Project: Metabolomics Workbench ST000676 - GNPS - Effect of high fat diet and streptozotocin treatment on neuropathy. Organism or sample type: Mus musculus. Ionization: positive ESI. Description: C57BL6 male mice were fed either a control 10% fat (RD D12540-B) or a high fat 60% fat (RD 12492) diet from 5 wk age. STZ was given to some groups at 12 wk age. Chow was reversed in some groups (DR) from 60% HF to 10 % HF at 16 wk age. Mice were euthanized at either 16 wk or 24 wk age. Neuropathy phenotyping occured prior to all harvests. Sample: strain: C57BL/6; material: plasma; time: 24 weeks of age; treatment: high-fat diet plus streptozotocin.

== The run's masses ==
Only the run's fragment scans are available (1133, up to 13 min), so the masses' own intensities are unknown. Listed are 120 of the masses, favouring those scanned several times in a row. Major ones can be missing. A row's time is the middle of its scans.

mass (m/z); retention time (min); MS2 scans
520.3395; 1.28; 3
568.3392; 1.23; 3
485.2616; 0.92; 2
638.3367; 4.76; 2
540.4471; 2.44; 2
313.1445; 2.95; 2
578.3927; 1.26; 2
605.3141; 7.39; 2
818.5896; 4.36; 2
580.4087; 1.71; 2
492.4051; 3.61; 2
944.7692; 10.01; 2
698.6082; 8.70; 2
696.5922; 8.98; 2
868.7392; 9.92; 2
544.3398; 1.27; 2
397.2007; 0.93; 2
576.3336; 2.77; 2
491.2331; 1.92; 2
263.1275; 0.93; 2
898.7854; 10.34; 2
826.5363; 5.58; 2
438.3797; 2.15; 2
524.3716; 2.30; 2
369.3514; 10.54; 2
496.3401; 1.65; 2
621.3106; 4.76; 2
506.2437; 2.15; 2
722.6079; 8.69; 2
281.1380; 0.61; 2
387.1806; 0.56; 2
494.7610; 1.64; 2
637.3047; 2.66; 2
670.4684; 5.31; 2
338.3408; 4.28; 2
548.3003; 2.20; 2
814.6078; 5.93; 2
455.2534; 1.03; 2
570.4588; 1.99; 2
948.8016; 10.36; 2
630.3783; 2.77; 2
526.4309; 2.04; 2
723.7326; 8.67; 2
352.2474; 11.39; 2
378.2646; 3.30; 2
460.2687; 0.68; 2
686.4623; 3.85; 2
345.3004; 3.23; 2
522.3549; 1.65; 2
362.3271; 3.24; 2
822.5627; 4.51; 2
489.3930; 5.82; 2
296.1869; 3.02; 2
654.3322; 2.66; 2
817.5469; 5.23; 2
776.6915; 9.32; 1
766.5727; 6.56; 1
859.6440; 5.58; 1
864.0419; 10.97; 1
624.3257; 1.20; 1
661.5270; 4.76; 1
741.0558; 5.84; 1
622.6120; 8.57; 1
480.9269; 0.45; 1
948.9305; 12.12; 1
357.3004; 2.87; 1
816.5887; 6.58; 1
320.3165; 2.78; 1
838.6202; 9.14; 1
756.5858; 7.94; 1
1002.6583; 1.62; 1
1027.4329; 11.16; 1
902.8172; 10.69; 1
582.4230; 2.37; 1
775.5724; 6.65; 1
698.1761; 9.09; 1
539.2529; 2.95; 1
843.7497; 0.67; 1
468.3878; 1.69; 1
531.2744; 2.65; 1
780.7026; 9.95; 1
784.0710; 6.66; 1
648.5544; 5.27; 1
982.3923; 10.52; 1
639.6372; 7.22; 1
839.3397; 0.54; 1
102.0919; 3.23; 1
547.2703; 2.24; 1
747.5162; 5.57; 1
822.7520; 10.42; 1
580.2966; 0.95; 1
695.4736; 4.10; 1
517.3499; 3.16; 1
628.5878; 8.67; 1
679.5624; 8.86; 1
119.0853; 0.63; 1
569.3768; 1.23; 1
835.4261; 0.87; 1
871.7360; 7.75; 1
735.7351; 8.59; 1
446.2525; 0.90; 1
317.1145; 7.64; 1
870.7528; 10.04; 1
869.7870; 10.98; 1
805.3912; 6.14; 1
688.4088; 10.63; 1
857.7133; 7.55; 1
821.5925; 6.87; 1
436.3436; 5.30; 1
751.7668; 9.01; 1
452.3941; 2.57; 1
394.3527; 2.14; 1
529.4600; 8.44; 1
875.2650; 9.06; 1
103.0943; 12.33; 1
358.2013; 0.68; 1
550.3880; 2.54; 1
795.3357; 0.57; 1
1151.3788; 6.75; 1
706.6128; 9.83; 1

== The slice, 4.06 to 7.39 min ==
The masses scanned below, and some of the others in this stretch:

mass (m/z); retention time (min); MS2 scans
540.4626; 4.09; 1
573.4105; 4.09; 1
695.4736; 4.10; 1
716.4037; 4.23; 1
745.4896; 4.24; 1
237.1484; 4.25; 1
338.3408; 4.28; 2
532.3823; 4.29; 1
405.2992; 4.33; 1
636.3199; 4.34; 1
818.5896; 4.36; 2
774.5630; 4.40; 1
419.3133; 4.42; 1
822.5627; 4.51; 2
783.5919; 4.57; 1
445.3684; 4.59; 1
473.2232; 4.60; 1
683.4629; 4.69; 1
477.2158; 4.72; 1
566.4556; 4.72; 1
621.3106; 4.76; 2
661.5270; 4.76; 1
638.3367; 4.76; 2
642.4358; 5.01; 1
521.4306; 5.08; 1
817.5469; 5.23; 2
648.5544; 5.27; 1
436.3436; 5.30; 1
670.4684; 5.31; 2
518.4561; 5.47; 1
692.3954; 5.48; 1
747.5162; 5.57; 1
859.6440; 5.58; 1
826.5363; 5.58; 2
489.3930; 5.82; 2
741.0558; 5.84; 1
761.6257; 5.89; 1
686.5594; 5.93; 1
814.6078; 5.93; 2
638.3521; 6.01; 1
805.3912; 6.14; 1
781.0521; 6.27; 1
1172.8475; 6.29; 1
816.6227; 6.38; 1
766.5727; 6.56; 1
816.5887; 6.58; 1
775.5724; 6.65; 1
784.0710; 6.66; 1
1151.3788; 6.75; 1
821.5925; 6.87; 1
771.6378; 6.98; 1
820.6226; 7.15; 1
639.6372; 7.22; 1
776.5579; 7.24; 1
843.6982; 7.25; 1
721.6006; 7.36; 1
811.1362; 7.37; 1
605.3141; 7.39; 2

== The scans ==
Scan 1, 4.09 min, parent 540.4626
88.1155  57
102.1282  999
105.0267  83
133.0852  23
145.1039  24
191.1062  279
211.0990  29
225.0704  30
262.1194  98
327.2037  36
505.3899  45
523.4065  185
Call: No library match. Ranked ion formulas (unconfirmed): C32H62NO5+, score 0.53. By mass alone: 102.1282 C6H16N+.

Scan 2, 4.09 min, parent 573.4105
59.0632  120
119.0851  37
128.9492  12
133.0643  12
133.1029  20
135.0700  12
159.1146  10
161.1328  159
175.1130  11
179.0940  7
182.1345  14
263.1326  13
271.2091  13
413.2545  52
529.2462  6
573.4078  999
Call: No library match. Formula: undetermined. By mass alone: 161.1328 C12H17+, 119.0851 C9H11+.

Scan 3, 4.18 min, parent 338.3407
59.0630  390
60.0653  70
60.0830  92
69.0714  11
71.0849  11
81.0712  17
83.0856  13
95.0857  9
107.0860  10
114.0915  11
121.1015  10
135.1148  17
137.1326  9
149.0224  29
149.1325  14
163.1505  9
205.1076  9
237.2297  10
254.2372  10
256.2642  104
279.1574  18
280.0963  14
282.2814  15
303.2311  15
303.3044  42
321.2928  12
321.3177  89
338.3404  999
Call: The ion is C22H44NO+.

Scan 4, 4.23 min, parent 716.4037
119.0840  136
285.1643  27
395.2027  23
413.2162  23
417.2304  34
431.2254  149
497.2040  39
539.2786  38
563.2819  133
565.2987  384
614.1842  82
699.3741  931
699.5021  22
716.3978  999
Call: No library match. Ranked ion formulas (unconfirmed): C43H55N3NaO5+, score 0.13. Losses from the precursor: NH3 to 699.3741.

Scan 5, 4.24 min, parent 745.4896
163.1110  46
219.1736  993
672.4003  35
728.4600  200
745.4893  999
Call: [M+NH4]+ of C44H61N3O6; best candidate, uncertain: CC(C)(C)c1cc(Cn2c(=O)n(Cc3cc(C(C)(C)C)c(O)c(C(C)(C)C)c3)c(=O)n(Cc3cc(C(C)(C)C)c(O)c(C(C)(C)C)c3)c2=O)ccc1O. Estimated probability 0.67. Likely class: Benzene and substituted derivatives.
Fragment ions:
  745.4893 C44H65N4O6+ (precursor)
  728.4600 C44H62N3O6+ loss of NH3
  219.1736 C15H23O+
  163.1110 C11H15O+
Chance of each structure for C44H61N3O6 [M+NH4]+:
  CC(C)(C)c1cc(Cn2c(=O)n(Cc3cc(C(C)(C)C)c(O)c(C(C)(C)C)c3)c(=O)n(Cc3cc(C(C)(C)C)c(O)c(C(C)(C)C)c3)c2=O)ccc1O, p=0.67
  something else, p=0.33

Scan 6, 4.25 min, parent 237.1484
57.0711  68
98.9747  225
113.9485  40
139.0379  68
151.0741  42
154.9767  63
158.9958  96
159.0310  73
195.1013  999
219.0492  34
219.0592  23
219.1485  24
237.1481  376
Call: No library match. Ranked ion formulas (unconfirmed): C14H21O3+, score 0.39. Losses from the precursor: C3H6 to 195.1013.

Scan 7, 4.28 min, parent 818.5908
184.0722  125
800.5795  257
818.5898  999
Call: Best ion formula, uncertain: C44H85NO10P+. Estimated probability 0.58.
Fragment ions:
  818.5898 C44H85NO10P+ (precursor)
  800.5795 C44H83NO9P+ loss of H2O
  184.0722 C5H15NO4P+

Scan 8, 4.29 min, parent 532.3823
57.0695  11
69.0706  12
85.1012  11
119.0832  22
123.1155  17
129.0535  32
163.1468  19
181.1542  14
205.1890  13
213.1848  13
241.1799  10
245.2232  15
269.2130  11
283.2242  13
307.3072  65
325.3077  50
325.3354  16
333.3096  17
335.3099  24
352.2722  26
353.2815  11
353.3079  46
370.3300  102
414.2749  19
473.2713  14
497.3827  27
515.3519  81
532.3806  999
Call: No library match. Formula: undetermined. Losses from the precursor: C6H10O5 to 370.3300. By mass alone: 85.1012 C6H13+, 69.0706 C5H9+, 57.0695 C4H9+.

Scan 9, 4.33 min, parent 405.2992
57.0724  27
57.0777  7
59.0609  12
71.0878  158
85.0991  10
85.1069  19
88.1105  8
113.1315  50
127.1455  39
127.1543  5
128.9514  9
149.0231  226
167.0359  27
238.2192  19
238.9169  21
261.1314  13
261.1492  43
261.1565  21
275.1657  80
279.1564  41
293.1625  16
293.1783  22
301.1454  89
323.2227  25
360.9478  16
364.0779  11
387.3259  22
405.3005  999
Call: The ion is C25H41O4+. A better scan would help confirm this. Estimated probability 0.92.
Fragment ions:
  405.3005 C25H41O4+ (precursor)
  323.2227 C19H31O4+ loss of C6H10
  275.1657 C17H23O3+
  261.1492 C16H21O3+
  149.0231 C8H5O3+
  113.1315 C8H17+

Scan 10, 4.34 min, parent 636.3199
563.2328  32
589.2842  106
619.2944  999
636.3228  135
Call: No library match. Formula: undetermined. Losses from the precursor: NH3 to 619.2944.

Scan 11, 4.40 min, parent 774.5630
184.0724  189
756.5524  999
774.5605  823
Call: Probably PC 34:2;O, C42H80NO9P, as [M+H]+. Estimated probability 0.80.
Fragment ions:
  774.5605 C42H81NO9P+ (precursor)
  756.5524 C42H79NO8P+ loss of H2O
  184.0724 C5H15NO4P+

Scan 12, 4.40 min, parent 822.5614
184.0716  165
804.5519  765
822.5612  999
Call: Probably PC 38:6;O, C46H80NO9P, as [M+H]+. Estimated probability 0.82.
Fragment ions:
  822.5612 C46H81NO9P+ (precursor)
  804.5519 C46H79NO8P+ loss of H2O

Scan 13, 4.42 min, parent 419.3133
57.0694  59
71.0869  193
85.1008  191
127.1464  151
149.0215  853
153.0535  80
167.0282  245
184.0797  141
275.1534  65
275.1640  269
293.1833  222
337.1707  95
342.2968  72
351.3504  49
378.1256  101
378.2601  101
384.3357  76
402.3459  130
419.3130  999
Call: The ion is C26H43O4+. A better scan would help confirm this.

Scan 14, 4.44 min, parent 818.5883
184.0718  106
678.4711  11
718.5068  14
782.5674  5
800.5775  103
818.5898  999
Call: C44H85NO10P+; most likely C44H84NO10P as [M+H]+. No structure assigned. Estimated probability 0.80. Likely class: Glycerophospholipids.
Fragment ions:
  818.5898 C44H85NO10P+ (precursor)
  800.5775 C44H83NO9P+ loss of H2O
  782.5674 C44H81NO8P+ loss of 2 H2O
  678.4711 C35H69NO9P+

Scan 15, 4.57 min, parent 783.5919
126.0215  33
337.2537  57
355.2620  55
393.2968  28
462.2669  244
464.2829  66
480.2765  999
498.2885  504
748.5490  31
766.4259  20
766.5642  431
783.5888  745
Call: C44H83N2O7S+; most likely C44H79NO7S as [M+NH4]+. No structure assigned. Estimated probability 0.81.
Fragment ions:
  783.5888 C44H83N2O7S+ (precursor)
  766.5642 C44H80NO7S+ loss of NH3
  498.2885 C26H44NO6S+
  355.2620 C24H35O2+
Chance of each structure for C44H79NO7S [M+NH4]+:
  CCCCCCCCC=CCCCCCCCCOC1CCC2(C)C(C1)CC(O)C1C2CC(O)C2(C)C(C(C)CCC(=O)NCCS(=O)(=O)O)CCC12 (in silico), p=0.18
  something else, p=0.82

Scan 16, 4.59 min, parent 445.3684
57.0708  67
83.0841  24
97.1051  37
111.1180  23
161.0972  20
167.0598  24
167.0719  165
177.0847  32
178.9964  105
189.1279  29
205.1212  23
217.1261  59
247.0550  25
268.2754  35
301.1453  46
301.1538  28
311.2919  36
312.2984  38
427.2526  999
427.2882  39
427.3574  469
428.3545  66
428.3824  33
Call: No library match. Formula: undetermined. Losses from the precursor: H2O to 427.3574. By mass alone: 57.0708 C4H9+.

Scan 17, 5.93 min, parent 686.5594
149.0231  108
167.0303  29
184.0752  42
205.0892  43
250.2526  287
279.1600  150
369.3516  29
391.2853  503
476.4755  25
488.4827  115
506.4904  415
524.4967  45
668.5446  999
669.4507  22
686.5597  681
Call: A weak lead: HexCer 33:1;O2, C39H75NO8, [M+H]+. Estimated probability 0.55.
Fragment ions:
  686.5597 C39H76NO8+ (precursor)
  668.5446 C39H74NO7+ loss of H2O
  506.4904 C33H64NO2+
  488.4827 C33H62NO+
  279.1600 C16H23O4+
  250.2526 C17H32N+
  184.0752 C12H10NO+
  149.0231 C8H5O3+

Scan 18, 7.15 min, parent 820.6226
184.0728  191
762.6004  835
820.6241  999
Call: Best ion formula, uncertain: C48H87NO7P+. A better scan would help confirm this.

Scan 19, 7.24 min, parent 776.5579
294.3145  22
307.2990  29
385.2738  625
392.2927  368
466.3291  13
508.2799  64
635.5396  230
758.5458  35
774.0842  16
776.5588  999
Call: A weak lead: PE O-40:7, C45H78NO7P, [M+H]+. Estimated probability 0.51.
Fragment ions:
  776.5588 C45H79NO7P+ (precursor)
  758.5458 C45H77NO6P+ loss of H2O
  635.5396 C43H71O3+
  508.2799 C27H43NO6P+
  385.2738 C25H37O3+
  307.2990 C21H39O+

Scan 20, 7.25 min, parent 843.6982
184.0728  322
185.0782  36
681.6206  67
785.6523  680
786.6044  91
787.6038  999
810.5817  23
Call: Best ion formula, uncertain: C48H96N2O7P+. Estimated probability 0.85.
Fragment ions:
  785.6523 C45H90N2O6P+ loss of C3H6O
  184.0728 C5H15NO4P+

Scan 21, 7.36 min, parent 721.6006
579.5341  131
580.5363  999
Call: Best ion formula, uncertain: C44H81O7+. Another ion of the same compound would help confirm this. Some main peaks are unassigned, so the spectrum may be mixed.

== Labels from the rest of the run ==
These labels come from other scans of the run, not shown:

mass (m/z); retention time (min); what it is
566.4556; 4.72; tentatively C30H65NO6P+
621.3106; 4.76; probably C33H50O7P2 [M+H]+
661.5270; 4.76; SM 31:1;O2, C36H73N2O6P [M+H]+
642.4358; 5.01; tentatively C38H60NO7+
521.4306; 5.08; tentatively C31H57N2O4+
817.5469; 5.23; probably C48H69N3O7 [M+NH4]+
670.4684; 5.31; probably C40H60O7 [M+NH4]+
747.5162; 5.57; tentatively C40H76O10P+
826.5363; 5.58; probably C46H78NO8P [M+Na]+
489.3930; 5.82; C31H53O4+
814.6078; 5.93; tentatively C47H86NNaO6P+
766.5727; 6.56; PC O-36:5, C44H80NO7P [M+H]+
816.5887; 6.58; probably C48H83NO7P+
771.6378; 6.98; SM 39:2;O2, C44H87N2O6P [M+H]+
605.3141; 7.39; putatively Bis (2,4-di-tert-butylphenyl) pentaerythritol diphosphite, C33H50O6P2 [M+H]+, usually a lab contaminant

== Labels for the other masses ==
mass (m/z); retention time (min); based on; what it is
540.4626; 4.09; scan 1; unknown
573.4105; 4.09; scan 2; unknown
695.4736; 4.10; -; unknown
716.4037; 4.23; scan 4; unknown
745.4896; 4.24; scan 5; tentatively CC(C)(C)c1cc(Cn2c(=O)n(Cc3cc(C(C)(C)C)c(O)c(C(C)(C)C)c3)c(=O)n(Cc3cc(C(C)(C)C)c(O)c(C(C)(C)C)c3)c2=O)ccc1O, C44H61N3O6 [M+NH4]+, usually a lab contaminant
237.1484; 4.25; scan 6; unknown
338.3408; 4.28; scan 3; probably C22H44NO+
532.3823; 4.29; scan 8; unknown
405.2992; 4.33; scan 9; probably C25H41O4+
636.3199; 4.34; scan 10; unknown
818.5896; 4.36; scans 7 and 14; probably C44H84NO10P [M+H]+
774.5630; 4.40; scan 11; likely PC 34:2;O, C42H80NO9P [M+H]+
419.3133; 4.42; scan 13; probably C26H43O4+
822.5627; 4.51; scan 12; likely PC 38:6;O, C46H80NO9P [M+H]+
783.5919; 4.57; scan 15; probably C44H79NO7S [M+NH4]+
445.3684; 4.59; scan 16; unknown
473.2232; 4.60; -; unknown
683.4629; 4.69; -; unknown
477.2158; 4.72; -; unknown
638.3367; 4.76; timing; probably [M+NH4]+ of the molecule that gives 621.3106 (C33H50O7P2)
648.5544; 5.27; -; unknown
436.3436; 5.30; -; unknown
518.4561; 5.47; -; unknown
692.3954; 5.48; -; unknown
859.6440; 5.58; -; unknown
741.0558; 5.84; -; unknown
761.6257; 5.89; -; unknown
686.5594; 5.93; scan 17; tentatively HexCer 33:1;O2, C39H75NO8 [M+H]+
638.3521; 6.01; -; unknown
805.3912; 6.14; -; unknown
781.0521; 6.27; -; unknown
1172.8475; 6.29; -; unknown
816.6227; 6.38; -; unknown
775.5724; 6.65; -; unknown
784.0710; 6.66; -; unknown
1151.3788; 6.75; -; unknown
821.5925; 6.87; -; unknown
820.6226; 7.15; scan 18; tentatively C48H87NO7P+
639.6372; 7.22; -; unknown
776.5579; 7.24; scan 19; tentatively PE O-40:7, C45H78NO7P [M+H]+
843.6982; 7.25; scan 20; tentatively C48H96N2O7P+
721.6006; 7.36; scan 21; tentatively C44H81O7+ (the spectrum may be mixed)
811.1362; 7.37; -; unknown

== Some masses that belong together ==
- At 4.76 min, 2 masses probably come from one molecule, C33H50O7P2: 621.3106 [M+H]+ and 638.3367 [M+NH4]+.